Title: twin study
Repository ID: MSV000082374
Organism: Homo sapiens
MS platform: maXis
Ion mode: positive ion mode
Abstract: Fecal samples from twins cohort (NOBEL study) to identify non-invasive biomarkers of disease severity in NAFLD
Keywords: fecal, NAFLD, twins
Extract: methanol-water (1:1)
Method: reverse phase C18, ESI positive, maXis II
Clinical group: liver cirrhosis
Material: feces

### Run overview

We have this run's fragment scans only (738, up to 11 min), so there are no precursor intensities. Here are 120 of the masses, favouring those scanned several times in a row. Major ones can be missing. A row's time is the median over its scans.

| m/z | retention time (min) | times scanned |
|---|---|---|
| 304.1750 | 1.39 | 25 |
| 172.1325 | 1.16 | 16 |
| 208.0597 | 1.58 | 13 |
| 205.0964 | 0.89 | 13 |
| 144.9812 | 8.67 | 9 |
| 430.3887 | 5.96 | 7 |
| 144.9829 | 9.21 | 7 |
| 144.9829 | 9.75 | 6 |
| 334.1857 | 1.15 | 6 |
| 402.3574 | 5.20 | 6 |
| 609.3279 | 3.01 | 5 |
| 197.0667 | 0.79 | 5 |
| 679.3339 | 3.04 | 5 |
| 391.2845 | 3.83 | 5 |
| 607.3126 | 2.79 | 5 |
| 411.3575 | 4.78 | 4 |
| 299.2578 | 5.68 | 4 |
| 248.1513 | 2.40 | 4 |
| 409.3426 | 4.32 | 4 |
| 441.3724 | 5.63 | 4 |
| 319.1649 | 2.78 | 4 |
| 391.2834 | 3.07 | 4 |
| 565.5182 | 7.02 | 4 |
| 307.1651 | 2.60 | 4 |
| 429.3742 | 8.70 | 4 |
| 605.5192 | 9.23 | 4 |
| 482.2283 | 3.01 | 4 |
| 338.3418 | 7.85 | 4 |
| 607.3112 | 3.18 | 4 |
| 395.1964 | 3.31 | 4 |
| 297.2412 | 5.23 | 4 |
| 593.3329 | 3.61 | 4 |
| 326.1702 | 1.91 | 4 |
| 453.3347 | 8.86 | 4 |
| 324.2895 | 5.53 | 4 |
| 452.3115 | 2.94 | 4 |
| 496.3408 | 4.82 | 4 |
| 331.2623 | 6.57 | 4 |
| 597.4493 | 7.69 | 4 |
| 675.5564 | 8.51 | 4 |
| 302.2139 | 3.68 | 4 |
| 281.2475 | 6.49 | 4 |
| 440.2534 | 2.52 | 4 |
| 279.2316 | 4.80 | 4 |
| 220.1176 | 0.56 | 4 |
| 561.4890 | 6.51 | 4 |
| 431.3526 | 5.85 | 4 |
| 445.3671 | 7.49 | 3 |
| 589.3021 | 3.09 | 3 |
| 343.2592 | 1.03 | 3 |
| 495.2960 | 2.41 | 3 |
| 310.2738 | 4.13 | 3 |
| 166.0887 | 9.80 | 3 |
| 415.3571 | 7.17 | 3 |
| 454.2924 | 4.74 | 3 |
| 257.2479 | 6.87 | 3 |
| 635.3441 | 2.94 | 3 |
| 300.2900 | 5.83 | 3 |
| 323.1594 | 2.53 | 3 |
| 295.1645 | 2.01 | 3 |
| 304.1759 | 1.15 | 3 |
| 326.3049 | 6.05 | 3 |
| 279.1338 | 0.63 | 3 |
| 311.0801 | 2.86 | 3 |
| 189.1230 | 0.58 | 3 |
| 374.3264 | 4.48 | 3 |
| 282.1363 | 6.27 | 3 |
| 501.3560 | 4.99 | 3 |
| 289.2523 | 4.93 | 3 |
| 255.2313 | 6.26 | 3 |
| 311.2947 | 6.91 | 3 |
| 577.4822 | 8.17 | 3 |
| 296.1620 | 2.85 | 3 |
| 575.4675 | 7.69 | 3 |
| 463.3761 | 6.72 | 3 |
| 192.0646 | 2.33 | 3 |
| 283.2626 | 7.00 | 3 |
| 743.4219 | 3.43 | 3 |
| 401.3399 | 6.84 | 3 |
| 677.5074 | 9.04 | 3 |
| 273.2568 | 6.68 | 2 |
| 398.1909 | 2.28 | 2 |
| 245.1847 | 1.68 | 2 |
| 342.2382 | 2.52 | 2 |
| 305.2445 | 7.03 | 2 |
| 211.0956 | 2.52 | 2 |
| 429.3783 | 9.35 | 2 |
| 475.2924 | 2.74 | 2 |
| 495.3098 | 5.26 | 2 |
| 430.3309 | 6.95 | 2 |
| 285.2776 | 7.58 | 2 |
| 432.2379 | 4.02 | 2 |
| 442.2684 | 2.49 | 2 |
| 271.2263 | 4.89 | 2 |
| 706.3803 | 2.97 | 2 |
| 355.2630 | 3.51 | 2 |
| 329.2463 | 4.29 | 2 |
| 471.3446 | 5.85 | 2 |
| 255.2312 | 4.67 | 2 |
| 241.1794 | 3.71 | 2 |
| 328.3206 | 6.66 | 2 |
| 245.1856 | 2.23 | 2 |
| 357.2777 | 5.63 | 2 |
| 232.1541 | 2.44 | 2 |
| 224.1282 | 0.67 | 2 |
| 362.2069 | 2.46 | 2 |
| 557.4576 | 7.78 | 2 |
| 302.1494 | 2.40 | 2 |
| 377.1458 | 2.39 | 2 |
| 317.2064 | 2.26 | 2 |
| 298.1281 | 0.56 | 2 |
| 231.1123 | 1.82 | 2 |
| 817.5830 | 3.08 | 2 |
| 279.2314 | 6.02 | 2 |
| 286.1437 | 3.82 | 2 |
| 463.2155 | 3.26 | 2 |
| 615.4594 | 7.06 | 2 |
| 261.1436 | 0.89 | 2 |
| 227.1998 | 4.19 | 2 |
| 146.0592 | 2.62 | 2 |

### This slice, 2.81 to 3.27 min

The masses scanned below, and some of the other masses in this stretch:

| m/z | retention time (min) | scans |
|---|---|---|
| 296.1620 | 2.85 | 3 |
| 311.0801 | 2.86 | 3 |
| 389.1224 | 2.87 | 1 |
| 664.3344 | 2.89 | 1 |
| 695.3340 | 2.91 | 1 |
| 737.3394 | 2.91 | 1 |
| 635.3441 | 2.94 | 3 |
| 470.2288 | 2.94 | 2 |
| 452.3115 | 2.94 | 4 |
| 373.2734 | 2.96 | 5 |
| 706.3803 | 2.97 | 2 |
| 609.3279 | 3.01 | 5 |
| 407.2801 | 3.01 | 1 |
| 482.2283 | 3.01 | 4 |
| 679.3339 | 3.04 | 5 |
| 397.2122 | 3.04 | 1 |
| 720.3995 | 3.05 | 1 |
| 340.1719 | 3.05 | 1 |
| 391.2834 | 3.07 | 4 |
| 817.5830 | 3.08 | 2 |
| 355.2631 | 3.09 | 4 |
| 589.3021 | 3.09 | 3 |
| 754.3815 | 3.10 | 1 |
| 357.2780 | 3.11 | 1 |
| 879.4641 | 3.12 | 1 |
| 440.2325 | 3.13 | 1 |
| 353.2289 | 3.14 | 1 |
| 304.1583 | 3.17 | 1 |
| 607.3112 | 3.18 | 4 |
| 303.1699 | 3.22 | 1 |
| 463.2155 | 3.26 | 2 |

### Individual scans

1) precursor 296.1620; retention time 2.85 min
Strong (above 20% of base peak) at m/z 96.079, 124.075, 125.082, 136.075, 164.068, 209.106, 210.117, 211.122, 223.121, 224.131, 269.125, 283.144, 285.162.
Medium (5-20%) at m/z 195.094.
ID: Formula candidates: C12H27NO5P+ 0.30. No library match.

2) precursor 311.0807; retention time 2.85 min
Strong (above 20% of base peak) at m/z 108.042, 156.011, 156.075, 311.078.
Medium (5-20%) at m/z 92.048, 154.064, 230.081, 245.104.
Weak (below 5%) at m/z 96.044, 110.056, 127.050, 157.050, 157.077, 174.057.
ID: Likely Sulfadimethoxine, COc1cc(NS(=O)(=O)c2ccc(N)cc2)nc(OC)n1 (C12H14N4O4S, [M+H]+). Class: Benzene and substituted derivatives.
Peaks:
- 92.048 C6H6N+ (*c1ccc(N)cc1)
- 96.044 C5H6NO+
- 127.050 C5H7N2O2+ (C7H8N2O2S lost)
- 156.011 C6H6NO2S+ (*S(=O)(=O)c1ccc(N)cc1)
- 156.075 C6H10N3O2+ (*Nc1cc(OC)nc(OC)n1)
- 174.057 C7H12NO2S+ (C5H3N3O2 lost)
- 245.104 C12H13N4O2+ (H2O2S lost)
- 311.078 C12H15N4O4S+ (precursor)
Candidates for C12H14N4O4S [M+H]+, with the chance of each:
- Sulfadimethoxine, COc1cc(NS(=O)(=O)c2ccc(N)cc2)nc(OC)n1, p=76%
- sulphamoprine, COc1cc(OC)nc(NS(=O)(=O)c2ccc(N)cc2)n1, p=9%
- Sulfadoxine, COc1ncnc(NS(=O)(=O)c2ccc(N)cc2)c1OC, p=5%
- not listed, p=10%

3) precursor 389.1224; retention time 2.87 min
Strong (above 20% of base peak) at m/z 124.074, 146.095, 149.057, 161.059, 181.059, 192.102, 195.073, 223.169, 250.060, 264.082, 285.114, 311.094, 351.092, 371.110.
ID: Tentative composition C20H21O8+. The call may need more than this one scan. Some main peaks are unassigned, so the spectrum may be mixed.

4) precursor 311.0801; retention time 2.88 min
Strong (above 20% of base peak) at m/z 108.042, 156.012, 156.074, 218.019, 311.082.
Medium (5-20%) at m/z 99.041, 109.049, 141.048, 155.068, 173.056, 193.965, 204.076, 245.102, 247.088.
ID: The ion is C12H15N4O4S+. Class: Benzene and substituted derivatives.
Peaks:
- 141.048 C6H9N2S+ (C6H6N2O4 lost)
- 173.056 C6H9N2O4+ (C6H6N2S lost)
- 204.076 C10H10N3O2+ (C2H5NO2S lost)
- 245.102 C12H13N4O2+ (H2O2S lost)
- 311.082 C12H15N4O4S+ (precursor)

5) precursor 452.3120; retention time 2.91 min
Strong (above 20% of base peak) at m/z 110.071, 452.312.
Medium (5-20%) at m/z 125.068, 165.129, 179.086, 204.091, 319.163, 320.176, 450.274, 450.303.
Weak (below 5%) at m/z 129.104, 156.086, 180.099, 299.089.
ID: Tentative composition C24H42N3O5+. This scan alone may not settle the call.

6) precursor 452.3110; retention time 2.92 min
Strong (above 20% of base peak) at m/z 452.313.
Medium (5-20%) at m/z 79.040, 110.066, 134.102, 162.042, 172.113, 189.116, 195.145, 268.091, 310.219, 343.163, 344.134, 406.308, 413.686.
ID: The ion is C24H42N3O5+. This scan alone may not settle the call.

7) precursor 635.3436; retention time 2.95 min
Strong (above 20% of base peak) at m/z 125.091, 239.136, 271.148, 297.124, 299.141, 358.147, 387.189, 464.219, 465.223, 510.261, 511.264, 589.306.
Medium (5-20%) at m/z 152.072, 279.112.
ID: No formula scored well. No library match.

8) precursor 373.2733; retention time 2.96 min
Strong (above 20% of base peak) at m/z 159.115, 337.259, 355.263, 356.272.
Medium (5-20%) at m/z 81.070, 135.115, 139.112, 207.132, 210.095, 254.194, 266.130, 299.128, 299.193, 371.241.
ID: Tentative composition C24H37O3+.
Peaks:
- 81.070 C6H9+
- 135.115 C10H15+
- 139.112 C9H15O+
- 159.115 C12H15+
- 355.263 C24H35O2+ (H2O lost)

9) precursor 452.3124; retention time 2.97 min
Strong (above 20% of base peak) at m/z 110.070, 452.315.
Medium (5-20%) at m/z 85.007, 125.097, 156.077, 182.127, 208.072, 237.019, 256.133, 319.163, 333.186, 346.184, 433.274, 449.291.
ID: Small ions: 125.097 C8H13O+. No formula scored well. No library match.

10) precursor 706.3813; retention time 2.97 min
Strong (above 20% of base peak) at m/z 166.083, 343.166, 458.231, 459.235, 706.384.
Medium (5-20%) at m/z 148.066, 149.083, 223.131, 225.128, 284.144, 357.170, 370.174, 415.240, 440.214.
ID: Formula candidates: C37H56NO12+ 0.12. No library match.

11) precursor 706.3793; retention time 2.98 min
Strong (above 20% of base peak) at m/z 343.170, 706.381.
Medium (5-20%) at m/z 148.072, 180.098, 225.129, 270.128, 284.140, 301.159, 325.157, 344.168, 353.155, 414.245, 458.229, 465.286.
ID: Formula candidates: C37H56NO12+ 0.11. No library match.

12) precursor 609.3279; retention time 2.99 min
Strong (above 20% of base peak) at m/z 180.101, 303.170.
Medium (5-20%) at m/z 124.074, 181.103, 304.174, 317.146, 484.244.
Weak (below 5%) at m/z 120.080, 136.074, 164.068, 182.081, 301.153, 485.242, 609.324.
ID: Likely formula C33H44N4O7 ([M+H]+, ion C33H45N4O7+). Class: Tetrapyrroles and derivatives.
Peaks:
- 124.074 C7H10NO+
- 180.101 C10H14NO2+
- 609.324 C33H45N4O7+ (precursor)

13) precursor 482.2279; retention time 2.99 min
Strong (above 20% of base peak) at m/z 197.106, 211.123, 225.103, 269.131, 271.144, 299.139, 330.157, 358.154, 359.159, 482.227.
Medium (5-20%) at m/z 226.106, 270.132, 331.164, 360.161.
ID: Likely formula C26H31N3O6 ([M+H]+, ion C26H32N3O6+). This scan alone may not settle the call.
Peaks:
- 197.106 C13H13N2+
- 211.123 C14H15N2+
- 225.103 C14H13N2O+
- 226.106 C11H16NO4+
- 269.131 C21H17+
- 270.132 C13H20NO5+
- 330.157 C21H20N3O+ (C5H12O5 lost)
- 482.227 C26H32N3O6+ (precursor)

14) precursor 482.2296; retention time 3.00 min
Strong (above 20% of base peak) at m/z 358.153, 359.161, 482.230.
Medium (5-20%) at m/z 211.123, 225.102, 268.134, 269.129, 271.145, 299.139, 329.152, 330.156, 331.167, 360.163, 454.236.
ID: Likely formula C26H31N3O6 ([M+H]+, ion C26H32N3O6+). This scan alone may not settle the call.
Peaks:
- 211.123 C14H15N2+
- 225.102 C14H13N2O+
- 268.134 C17H18NO2+
- 329.152 C23H21O2+ (C3H11N3O4 lost)
- 454.236 C25H32N3O5+ (CO lost)
- 482.230 C26H32N3O6+ (precursor)

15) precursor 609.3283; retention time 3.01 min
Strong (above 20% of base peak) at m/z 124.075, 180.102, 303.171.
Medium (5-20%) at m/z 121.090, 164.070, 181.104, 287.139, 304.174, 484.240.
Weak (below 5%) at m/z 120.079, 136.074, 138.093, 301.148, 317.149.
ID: Likely formula C33H44N4O7 ([M+H]+, ion C33H45N4O7+). Class: Tetrapyrroles and derivatives.
Peaks:
- 120.079 C8H10N+
- 124.075 C7H10NO+
- 164.070 C9H10NO2+
- 180.102 C10H14NO2+

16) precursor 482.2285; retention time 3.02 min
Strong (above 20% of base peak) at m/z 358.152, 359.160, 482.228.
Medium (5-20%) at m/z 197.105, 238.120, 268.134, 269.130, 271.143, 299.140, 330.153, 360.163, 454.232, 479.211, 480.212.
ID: Tentative composition C26H32N3O6+. This scan alone may not settle the call.
Peaks:
- 197.105 C13H13N2+
- 238.120 C16H16NO+
- 268.134 C17H18NO2+
- 271.143 C16H19N2O2+
- 454.232 C25H32N3O5+ (CO lost)
- 482.228 C26H32N3O6+ (precursor)

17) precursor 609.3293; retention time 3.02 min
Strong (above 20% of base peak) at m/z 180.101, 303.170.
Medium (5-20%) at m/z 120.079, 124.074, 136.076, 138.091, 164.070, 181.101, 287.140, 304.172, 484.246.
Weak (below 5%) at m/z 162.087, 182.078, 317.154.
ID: Likely formula C33H44N4O7 ([M+H]+, ion C33H45N4O7+). Class: Tetrapyrroles and derivatives. This scan alone may not settle the call.
Peaks:
- 120.079 C8H10N+
- 124.074 C7H10NO+
- 136.076 C8H10NO+
- 138.091 C8H12NO+
- 164.070 C9H10NO2+
- 180.101 C10H14NO2+
- 181.101 C14H13+
Candidates for C33H44N4O7 [M+H]+, with the chance of each:
- CCC1=C(C)C(Cc2[nH]c(Cc3[nH]c(CC4NC(=O)C(C)=C4CCO)c(C)c3CCC(=O)O)c(CCC(=O)O)c2C)NC1=O, p=25%
- CC=C1C(=O)NC(Cc2[nH]c(Cc3[nH]c(=CC4NC(=O)C(C)C4CC)c(=CO)c3CCC(=O)O)c(CCC(=O)O)c2C)C1C, p=3%
- CCC1C(=O)NC(Cc2[nH]c(Cc3[nH]c(C=C4NC(=O)C(C)C4CC)c(C)c3CCC(=O)O)c(CCC(=O)O)c2C)C1=CO, p=3%
- not listed, p=69%

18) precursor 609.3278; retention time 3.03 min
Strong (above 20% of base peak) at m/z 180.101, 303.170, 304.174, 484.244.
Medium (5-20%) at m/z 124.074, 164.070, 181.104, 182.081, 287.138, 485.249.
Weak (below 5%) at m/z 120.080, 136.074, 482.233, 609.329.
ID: Likely formula C33H44N4O7 ([M+H]+, ion C33H45N4O7+). Class: Tetrapyrroles and derivatives.
Peaks:
- 124.074 C7H10NO+
- 164.070 C9H10NO2+
- 180.101 C10H14NO2+
- 182.081 C9H12NO3+
- 287.138 C16H19N2O3+
- 609.329 C33H45N4O7+ (precursor)

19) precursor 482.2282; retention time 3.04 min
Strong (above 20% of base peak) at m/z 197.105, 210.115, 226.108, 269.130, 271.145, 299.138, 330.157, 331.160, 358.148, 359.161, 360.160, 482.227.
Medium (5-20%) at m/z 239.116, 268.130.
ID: Likely formula C26H31N3O6 ([M+H]+, ion C26H32N3O6+). This scan alone may not settle the call.
Peaks:
- 197.105 C13H13N2+
- 226.108 C11H16NO4+
- 239.116 C15H15N2O+
- 330.157 C21H20N3O+ (C5H12O5 lost)
- 331.160 C18H23N2O4+ (C8H9NO2 lost)
- 360.160 C23H22NO3+ (C3H10N2O3 lost)
- 482.227 C26H32N3O6+ (precursor)

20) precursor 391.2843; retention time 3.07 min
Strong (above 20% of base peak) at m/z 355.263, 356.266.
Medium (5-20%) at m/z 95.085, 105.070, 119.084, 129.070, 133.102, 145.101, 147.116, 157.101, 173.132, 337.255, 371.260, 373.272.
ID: The ion is C24H39O4+. Class: Steroids and steroid derivatives.
Peaks:
- 95.085 C7H11+
- 105.070 C8H9+
- 119.084 C9H11+
- 129.070 C10H9+
- 145.101 C11H13+
- 147.116 C11H15+
- 157.101 C12H13+
- 173.132 C13H17+
- 355.263 C24H35O2+ (2 H2O lost)
- 373.272 C24H37O3+ (H2O lost)

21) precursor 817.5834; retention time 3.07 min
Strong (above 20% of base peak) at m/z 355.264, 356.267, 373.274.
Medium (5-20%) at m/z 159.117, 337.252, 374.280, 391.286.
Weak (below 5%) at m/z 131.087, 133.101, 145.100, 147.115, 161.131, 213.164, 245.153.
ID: The ion is C48H81O10+. Class: Steroids and steroid derivatives.
Peaks:
- 159.117 C12H15+
- 161.131 C12H17+
- 213.164 C16H21+
- 337.252 C24H33O+
- 355.264 C24H35O2+
- 373.274 C24H37O3+
- 391.286 C24H39O4+

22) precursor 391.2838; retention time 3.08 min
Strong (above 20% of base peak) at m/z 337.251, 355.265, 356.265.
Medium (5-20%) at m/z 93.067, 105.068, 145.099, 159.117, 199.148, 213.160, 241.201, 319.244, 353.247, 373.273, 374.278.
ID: The ion is C24H39O4+. Class: Steroids and steroid derivatives.
Peaks:
- 105.068 C8H9+
- 145.099 C11H13+
- 159.117 C12H15+
- 199.148 C15H19+ (C9H20O4 lost)
- 213.160 C16H21+ (C8H18O4 lost)
- 319.244 C24H31+
- 337.251 C24H33O+ (3 H2O lost)
- 355.265 C24H35O2+ (2 H2O lost)
- 373.273 C24H37O3+ (H2O lost)

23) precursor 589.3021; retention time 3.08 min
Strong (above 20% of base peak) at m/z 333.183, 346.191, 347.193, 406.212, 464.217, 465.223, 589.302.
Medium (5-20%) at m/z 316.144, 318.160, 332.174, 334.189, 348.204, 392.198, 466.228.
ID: Likely formula C33H40N4O6 ([M+H]+, ion C33H41N4O6+). Class: Tetrapyrroles and derivatives.
Peaks:
- 316.144 C20H18N3O+
- 318.160 C20H20N3O+
- 332.174 C21H22N3O+
- 333.183 C23H25O2+
- 348.204 C22H26N3O+
- 465.223 C28H33O6+ (C5H8N4 lost)
- 589.302 C33H41N4O6+ (precursor)
Candidates for C33H40N4O6 [M+H]+, with the chance of each:
- CC=C1C(=CC2=NC(=Cc3[nH]c(CC4NC(=O)C(CC)=C4C)c(C)c3CCC(=O)O)C(CCC(=O)O)=C2C)NC(=O)C1C (in silico), p=10%
- not listed, p=90%

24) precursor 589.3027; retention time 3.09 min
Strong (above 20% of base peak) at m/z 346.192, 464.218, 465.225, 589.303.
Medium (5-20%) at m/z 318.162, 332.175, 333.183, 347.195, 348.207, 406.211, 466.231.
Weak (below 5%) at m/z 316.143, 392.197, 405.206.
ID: Likely formula C33H40N4O6 ([M+H]+, ion C33H41N4O6+). Class: Tetrapyrroles and derivatives.
Peaks:
- 316.143 C20H18N3O+
- 332.175 C21H22N3O+
- 333.183 C23H25O2+
- 465.225 C28H33O6+ (C5H8N4 lost)
- 589.303 C33H41N4O6+ (precursor)
Candidates for C33H40N4O6 [M+H]+, with the chance of each:
- CC=C1C(=CC2=NC(=Cc3[nH]c(CC4NC(=O)C(CC)=C4C)c(C)c3CCC(=O)O)C(CCC(=O)O)=C2C)NC(=O)C1C (in silico), p=10%
- not listed, p=90%

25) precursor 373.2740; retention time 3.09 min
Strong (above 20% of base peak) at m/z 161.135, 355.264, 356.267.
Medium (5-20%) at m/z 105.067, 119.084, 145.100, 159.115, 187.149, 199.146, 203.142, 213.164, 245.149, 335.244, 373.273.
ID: The ion is C24H37O3+. Class: Steroids and steroid derivatives. Possibly formed in the source.
Peaks:
- 119.084 C9H11+
- 145.100 C11H13+
- 159.115 C12H15+
- 187.149 C14H19+ (C10H18O3 lost)
- 199.146 C15H19+ (C9H18O3 lost)
- 203.142 C14H19O+ (C10H18O2 lost)
- 213.164 C16H21+ (C8H16O3 lost)
- 355.264 C24H35O2+ (H2O lost)
- 373.273 C24H37O3+ (precursor)

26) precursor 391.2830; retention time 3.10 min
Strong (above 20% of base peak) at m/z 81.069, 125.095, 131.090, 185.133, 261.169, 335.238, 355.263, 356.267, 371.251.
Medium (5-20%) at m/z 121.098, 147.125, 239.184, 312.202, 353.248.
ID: Tentative composition C24H39O4+. Some main peaks are unassigned, so the spectrum may be mixed.

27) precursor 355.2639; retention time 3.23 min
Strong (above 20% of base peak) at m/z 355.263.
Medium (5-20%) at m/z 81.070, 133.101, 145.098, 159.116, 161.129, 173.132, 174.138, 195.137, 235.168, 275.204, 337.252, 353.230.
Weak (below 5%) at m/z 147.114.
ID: Tentative composition C24H35O2+.
Peaks:
- 81.070 C6H9+
- 133.101 C10H13+
- 159.116 C12H15+ (C12H20O2 lost)
- 173.132 C13H17+ (C11H18O2 lost)
- 195.137 C12H19O2+ (C12H16 lost)
- 235.168 C15H23O2+ (C9H12 lost)
- 337.252 C24H33O+ (H2O lost)
- 355.263 C24H35O2+ (precursor)

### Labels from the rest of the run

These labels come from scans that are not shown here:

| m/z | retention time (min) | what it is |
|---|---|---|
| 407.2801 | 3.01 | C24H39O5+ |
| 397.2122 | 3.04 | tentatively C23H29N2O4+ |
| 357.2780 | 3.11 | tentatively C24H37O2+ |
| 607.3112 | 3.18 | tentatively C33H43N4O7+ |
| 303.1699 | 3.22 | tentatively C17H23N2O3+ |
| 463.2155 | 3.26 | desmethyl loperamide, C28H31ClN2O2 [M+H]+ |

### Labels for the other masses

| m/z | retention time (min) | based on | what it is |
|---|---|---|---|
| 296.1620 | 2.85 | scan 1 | unlabelled |
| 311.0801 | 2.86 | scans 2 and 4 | likely Sulfadimethoxine, C12H14N4O4S [M+H]+, often an added standard |
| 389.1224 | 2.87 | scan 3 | tentatively C20H21O8+ (the spectrum may be mixed) |
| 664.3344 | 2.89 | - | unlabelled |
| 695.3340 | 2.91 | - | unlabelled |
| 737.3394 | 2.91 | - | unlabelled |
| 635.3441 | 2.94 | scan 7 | unlabelled |
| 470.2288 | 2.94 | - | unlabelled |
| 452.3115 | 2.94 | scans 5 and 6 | tentatively C24H42N3O5+ |
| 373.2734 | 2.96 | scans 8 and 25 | tentatively C24H37O3+ |
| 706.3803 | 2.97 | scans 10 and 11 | unlabelled |
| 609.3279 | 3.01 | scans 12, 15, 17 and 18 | probably C33H44N4O7 [M+H]+ |
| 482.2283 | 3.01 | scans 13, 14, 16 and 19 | probably C26H31N3O6 [M+H]+ |
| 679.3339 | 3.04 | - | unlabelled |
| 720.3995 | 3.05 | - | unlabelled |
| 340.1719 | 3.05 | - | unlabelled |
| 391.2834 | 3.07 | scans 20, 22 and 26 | C24H39O4+ |
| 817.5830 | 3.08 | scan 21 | C48H81O10+ |
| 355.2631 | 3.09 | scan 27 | tentatively C24H35O2+ |
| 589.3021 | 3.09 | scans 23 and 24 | probably C33H40N4O6 [M+H]+ |
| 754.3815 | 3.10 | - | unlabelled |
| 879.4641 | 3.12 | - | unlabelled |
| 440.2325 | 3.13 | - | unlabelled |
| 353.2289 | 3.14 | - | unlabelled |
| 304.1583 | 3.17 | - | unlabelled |